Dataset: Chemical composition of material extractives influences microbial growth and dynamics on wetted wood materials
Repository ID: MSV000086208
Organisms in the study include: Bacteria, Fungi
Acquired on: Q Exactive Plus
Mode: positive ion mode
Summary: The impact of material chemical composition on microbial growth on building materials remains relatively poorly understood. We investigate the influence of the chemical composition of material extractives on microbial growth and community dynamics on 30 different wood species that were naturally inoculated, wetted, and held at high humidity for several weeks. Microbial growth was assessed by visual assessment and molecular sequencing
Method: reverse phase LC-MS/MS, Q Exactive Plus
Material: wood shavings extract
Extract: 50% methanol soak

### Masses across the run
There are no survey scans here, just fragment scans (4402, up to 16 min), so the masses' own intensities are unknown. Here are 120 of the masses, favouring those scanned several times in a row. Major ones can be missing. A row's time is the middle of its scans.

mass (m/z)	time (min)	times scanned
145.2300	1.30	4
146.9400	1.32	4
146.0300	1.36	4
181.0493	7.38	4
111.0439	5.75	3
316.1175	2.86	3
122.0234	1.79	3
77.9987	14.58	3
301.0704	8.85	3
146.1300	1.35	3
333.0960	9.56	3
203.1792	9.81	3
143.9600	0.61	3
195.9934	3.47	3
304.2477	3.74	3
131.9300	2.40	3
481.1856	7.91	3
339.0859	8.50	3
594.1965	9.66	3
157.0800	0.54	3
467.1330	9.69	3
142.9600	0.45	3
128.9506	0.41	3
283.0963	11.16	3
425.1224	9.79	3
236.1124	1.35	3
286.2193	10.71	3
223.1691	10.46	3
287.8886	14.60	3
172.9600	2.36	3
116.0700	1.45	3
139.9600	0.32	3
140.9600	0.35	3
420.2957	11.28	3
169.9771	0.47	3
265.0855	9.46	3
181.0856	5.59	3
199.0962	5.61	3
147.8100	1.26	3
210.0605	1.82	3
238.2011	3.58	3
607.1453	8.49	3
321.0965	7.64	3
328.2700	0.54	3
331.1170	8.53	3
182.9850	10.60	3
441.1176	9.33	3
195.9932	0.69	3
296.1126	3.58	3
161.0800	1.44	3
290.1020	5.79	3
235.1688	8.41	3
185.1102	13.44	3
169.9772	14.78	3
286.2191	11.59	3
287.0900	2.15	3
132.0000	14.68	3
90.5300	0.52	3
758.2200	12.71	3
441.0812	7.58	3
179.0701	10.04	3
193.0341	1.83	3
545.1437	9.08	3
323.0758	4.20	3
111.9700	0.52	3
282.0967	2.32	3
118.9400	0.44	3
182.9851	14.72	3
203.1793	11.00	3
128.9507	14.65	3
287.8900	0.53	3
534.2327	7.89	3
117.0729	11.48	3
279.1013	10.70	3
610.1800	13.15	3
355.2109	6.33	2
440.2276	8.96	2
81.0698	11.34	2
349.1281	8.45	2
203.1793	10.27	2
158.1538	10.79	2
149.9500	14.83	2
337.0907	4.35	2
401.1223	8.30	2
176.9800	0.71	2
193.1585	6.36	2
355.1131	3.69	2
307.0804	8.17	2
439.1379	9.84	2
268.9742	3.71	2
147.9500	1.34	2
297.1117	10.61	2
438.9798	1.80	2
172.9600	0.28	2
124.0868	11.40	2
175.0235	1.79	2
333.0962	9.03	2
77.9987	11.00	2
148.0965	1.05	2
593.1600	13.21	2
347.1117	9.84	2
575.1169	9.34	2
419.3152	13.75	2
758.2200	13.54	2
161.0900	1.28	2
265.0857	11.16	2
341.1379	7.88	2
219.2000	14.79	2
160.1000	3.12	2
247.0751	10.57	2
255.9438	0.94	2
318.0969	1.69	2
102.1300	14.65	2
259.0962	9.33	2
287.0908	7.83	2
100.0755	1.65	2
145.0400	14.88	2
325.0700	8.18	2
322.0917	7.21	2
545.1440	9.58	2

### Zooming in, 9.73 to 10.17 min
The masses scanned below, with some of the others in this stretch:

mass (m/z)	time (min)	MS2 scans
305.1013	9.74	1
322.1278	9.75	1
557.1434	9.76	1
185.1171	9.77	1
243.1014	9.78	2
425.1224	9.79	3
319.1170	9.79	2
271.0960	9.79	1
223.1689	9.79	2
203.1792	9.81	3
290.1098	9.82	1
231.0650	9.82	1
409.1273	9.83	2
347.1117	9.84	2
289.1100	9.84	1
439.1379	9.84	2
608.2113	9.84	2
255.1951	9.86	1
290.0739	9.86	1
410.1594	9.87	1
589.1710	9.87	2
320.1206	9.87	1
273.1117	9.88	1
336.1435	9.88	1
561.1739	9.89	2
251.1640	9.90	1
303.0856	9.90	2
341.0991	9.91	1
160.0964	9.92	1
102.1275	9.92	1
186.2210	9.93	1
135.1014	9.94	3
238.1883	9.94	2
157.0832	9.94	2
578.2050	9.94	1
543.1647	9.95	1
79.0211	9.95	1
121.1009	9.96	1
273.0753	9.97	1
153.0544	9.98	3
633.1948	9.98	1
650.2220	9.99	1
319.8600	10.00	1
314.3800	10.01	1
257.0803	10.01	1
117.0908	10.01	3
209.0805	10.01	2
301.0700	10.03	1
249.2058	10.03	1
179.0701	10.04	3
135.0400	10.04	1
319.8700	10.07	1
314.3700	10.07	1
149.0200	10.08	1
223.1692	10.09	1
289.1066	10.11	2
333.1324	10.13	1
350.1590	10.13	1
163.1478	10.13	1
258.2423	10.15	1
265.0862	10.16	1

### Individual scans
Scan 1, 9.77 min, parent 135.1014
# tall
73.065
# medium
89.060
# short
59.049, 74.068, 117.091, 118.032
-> Neutral losses: C2H6O to 89.060. Fragment formulas: 89.060 C4H9O2+, 73.065 C4H9O+. Likely 2-(2-Ethoxyethoxy)ethanol, CCOCCOCCO (C6H14O3, [M+H]+). Class: Organooxygen compounds.
Possible structures for C6H14O3 [M+H]+ (probability): 2-(2-Ethoxyethoxy)ethanol, CCOCCOCCO 80%; not listed 20%

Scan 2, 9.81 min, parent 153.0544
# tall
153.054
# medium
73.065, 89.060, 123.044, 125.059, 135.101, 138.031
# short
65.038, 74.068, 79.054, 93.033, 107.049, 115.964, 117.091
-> Neutral losses: CO to 125.059, CH2O to 123.044. Assigned ions: 125.059 C7H9O2+, 123.044 C7H7O2+, 79.054 C6H7+, 65.038 C5H5+. The ion is C8H9O3+.

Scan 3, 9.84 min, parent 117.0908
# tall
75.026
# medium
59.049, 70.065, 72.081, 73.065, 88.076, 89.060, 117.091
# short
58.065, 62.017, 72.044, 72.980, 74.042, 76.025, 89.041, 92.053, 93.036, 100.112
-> Neutral losses: C2H4 to 89.060. Small ions: 89.060 C4H9O2+, 88.076 C4H10NO+, 72.081 C4H10N+, 70.065 C4H8N+, 59.049 C3H7O+. Commonly read as 89.060 (polyethylene glycol unit), though other structures fit.

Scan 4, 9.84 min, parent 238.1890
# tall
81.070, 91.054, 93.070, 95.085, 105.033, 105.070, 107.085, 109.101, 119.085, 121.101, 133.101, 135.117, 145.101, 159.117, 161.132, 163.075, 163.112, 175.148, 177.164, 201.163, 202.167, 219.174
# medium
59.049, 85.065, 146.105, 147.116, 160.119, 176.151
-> Small ions: 147.116 C11H15+, 133.101 C10H13+, 85.065 C5H9O+, 59.049 C3H7O+.

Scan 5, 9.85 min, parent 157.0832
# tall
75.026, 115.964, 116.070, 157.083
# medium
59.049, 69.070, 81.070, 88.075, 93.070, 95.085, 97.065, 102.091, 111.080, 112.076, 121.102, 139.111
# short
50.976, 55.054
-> Best ion formula, uncertain: C6H14NaO3+. The call may need more than this one scan.

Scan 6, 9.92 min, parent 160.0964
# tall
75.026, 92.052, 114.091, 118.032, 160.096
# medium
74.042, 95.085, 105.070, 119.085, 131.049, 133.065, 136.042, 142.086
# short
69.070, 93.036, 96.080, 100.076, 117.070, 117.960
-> Neutral losses: CH2O2 to 114.091. Fragment formulas: 142.086 C7H12NO2+, 114.091 C6H12NO+. Ion C7H14NO3+, likely [M+H]+ of C7H13NO3; structure open. Some main peaks are unassigned, so the spectrum may be mixed.

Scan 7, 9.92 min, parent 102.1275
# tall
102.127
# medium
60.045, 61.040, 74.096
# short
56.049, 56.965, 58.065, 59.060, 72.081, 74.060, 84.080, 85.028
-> Neutral losses: C2H4 to 74.096. Fragments: 74.096 C4H12N+, 58.065 C3H8N+. The ion is C6H16N+.

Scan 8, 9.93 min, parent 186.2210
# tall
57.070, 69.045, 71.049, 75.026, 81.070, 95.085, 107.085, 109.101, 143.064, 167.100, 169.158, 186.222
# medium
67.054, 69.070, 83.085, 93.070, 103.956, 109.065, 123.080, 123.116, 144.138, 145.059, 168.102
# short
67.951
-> Peaks explained: 83.085 C6H11+, 69.070 C5H9+, 57.070 C4H9+. Best ion formula, uncertain: C12H28N+. Some main peaks are unassigned, so the spectrum may be mixed.

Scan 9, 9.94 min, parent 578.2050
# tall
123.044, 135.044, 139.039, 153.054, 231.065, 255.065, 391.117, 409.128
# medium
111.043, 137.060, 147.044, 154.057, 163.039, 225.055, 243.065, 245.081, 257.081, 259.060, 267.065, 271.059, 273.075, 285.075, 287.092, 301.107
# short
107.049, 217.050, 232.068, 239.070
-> Small ions: 153.054 C8H9O3+, 139.039 C7H7O3+, 137.060 C8H9O2+, 123.044 C7H7O2+.

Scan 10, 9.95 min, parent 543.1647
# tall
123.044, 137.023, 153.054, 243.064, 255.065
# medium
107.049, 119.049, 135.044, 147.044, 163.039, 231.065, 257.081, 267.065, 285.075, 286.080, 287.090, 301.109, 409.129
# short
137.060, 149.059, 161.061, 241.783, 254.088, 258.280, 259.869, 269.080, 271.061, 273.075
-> Peaks explained: 255.065 C15H11O4+, 153.054 C8H9O3+, 123.044 C7H7O2+. Best ion formula, uncertain: C31H27O9+.

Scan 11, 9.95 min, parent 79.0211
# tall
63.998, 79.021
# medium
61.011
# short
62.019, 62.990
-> Neutral losses: H2O to 61.011. [M+H]+ of C2H6OS; probably Dimethyl sulfoxide, C[S+](C)[O-] or a near isomer.
Possible structures for C2H6OS [M+H]+ (probability): Dimethyl sulfoxide, C[S+](C)[O-] 45%; not listed 55%

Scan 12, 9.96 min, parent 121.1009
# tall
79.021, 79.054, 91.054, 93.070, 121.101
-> Assigned ions: 93.070 C7H9+, 91.054 C7H7+, 79.054 C6H7+. The ion is C9H13+.
Possible structures for C9H14O [M+H-H2O]+ (probability): 5-prop-1-en-2-ylcyclohex-2-en-1-ol, C=C(C)C1CC=CC(O)C1 6%; 2-methylocta-3,5,7-trien-2-ol, C=CC=CC=CC(C)(C)O 6%; not listed 88%

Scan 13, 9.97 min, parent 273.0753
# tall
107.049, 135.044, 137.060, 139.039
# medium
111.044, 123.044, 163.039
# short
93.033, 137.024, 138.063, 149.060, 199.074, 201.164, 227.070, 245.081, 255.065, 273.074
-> Fragments: 137.060 C8H9O2+, 135.044 C8H7O2+. The ion is C15H13O5+. May be an in-source fragment.

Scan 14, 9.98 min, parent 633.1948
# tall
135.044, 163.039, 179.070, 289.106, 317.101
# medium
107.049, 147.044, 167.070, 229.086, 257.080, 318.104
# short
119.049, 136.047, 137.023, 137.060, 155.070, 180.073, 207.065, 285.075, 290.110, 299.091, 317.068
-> The ion at 317.101 would be the monomer if this is a proton-bound dimer. Small ions: 107.049 C7H7O+. Tentative formulas, best first: C34H33O12+ 0.32.

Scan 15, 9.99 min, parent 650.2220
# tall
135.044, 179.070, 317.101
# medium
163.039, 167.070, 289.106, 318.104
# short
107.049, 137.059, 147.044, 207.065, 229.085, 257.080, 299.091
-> Ion C34H36NO12+, likely [2M+NH4]+ of C17H16O6; structure open. This ion alone may not settle the call.

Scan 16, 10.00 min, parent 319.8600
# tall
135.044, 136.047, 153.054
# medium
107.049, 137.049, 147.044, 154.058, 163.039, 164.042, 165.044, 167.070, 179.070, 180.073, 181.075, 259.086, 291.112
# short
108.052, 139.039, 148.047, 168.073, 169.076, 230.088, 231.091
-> Small ions: 107.049 C7H7O+.

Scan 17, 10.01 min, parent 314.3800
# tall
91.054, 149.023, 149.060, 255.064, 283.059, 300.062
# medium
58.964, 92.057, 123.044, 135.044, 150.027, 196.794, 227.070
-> Small ions: 91.054 C7H7+. Commonly read as 91.054 (benzyl or tropylium), though other structures fit.

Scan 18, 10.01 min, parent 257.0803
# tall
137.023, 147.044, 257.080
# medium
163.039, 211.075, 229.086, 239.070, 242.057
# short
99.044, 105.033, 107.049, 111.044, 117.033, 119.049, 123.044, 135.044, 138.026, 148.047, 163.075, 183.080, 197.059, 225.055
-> Assigned ions: 229.086 C14H13O3+, 211.075 C14H11O2+, 147.044 C9H7O2+, 137.023 C7H5O3+. The ion is C15H13O4+.

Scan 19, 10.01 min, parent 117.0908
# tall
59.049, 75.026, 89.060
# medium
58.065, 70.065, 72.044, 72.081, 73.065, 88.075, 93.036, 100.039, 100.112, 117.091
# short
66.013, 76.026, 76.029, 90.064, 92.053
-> Neutral losses: C2H4 to 89.060. Best ion formula, uncertain: C6H13O2+. This scan alone may not settle the call. Some main peaks are unassigned, so the spectrum may be mixed.

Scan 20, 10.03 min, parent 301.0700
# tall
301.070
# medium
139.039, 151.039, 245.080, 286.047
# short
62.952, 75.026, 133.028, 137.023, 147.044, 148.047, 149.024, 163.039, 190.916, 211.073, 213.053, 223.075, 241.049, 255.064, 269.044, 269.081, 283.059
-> Fragments: 245.080 C14H13O4+, 151.039 C8H7O3+. The ion is C16H13O6+.

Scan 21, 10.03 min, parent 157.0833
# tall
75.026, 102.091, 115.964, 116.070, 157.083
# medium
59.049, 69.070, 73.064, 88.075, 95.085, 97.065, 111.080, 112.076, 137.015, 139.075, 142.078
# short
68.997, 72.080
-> Small ions: 116.070 C5H10NO2+, 112.076 C6H10NO+, 88.075 C4H10NO+, 73.064 C4H9O+, 59.049 C3H7O+.

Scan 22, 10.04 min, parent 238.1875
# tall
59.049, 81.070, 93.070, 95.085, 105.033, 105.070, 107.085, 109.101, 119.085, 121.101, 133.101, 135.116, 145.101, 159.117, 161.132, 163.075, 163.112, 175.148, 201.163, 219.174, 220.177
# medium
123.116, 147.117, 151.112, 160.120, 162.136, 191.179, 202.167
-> Ion C15H25O2+, likely [M+H]+ of C15H24O2; structure open. The selected precursor is its M+1 isotope peak.

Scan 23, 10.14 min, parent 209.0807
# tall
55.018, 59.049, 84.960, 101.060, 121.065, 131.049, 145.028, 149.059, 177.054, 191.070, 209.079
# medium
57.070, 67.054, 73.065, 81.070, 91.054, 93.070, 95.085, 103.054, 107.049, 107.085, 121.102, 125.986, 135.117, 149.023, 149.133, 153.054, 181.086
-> Assigned product ions: 177.054 C10H9O3+, 59.049 C3H7O+. The ion is C11H13O4+.
Possible structures for C11H12O4 [M+H]+ (probability): Sinapaldehyde, COc1cc(C=CC=O)cc(OC)c1O 19%; Methyl ferulate, COC(=O)C=Cc1ccc(O)c(OC)c1 6%; not listed 75%

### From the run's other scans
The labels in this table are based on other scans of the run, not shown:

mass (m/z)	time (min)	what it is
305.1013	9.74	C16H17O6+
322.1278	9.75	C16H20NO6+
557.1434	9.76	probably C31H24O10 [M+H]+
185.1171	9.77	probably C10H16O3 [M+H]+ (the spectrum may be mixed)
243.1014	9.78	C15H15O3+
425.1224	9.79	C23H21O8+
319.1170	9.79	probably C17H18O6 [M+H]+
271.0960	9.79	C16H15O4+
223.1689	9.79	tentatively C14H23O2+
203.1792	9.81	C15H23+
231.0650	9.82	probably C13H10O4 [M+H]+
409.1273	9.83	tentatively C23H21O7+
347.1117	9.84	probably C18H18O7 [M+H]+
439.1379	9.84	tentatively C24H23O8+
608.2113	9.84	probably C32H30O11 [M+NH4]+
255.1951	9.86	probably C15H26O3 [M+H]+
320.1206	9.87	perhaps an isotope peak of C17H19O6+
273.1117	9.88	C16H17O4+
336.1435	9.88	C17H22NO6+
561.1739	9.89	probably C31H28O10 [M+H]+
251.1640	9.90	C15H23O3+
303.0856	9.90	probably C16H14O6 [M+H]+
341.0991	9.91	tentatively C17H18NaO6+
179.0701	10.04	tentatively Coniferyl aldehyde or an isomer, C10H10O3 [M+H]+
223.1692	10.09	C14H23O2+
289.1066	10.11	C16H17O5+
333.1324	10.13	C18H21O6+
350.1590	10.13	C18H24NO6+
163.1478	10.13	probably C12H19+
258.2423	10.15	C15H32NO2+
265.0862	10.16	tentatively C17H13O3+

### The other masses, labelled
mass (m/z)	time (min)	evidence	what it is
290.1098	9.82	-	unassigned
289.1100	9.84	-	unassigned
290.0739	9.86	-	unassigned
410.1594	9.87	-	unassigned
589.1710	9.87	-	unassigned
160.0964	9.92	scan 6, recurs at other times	probably C7H13NO3 [M+H]+ (the spectrum may be mixed) (perhaps background, or a peak's tail)
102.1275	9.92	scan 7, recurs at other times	probably C6H16N+ (perhaps background, or a peak's tail)
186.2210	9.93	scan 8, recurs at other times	tentatively C12H28N+ (the spectrum may be mixed) (perhaps background, or a peak's tail)
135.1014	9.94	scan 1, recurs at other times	likely 2-(2-Ethoxyethoxy)ethanol, C6H14O3 [M+H]+, usually a lab contaminant (perhaps background, or a peak's tail)
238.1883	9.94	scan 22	perhaps an isotope peak of C15H25O2+
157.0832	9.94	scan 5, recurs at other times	tentatively C6H14NaO3+ (perhaps background, or a peak's tail)
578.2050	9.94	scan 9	unassigned
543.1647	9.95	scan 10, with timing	probably [M+H-H2O]+ of the molecule that gives 561.1739 (C31H28O10)
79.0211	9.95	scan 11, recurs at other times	likely Dimethyl sulfoxide or an isomer, C2H6OS [M+H]+, usually a lab contaminant (perhaps background, or a peak's tail)
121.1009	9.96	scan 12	C9H13+
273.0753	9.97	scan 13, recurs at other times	C15H13O5+ (perhaps background, or a peak's tail)
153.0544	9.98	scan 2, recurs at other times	probably C8H9O3+ (perhaps background, or a peak's tail)
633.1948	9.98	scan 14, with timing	probably [2M+H]+ of the molecule that gives 650.2220 (C17H16O6)
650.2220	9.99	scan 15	probably C17H16O6 [2M+NH4]+
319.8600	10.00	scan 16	unassigned
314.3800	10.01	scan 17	unassigned
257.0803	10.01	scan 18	C15H13O4+
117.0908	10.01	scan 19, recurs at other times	tentatively C6H13O2+ (the spectrum may be mixed) (perhaps background, or a peak's tail)
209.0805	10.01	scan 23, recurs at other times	C11H13O4+ (perhaps background, or a peak's tail)
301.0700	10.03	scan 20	C16H13O6+
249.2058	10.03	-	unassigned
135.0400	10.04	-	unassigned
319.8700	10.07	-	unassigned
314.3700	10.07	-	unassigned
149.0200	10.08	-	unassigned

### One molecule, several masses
- At 9.89 min, 2 masses probably come from one molecule, C31H28O10: 561.1739 [M+H]+ and 543.1647 [M+H-H2O]+.
- At 9.99 min, 2 masses probably come from one molecule, C17H16O6: 650.2220 [2M+NH4]+ and 633.1948 [2M+H]+.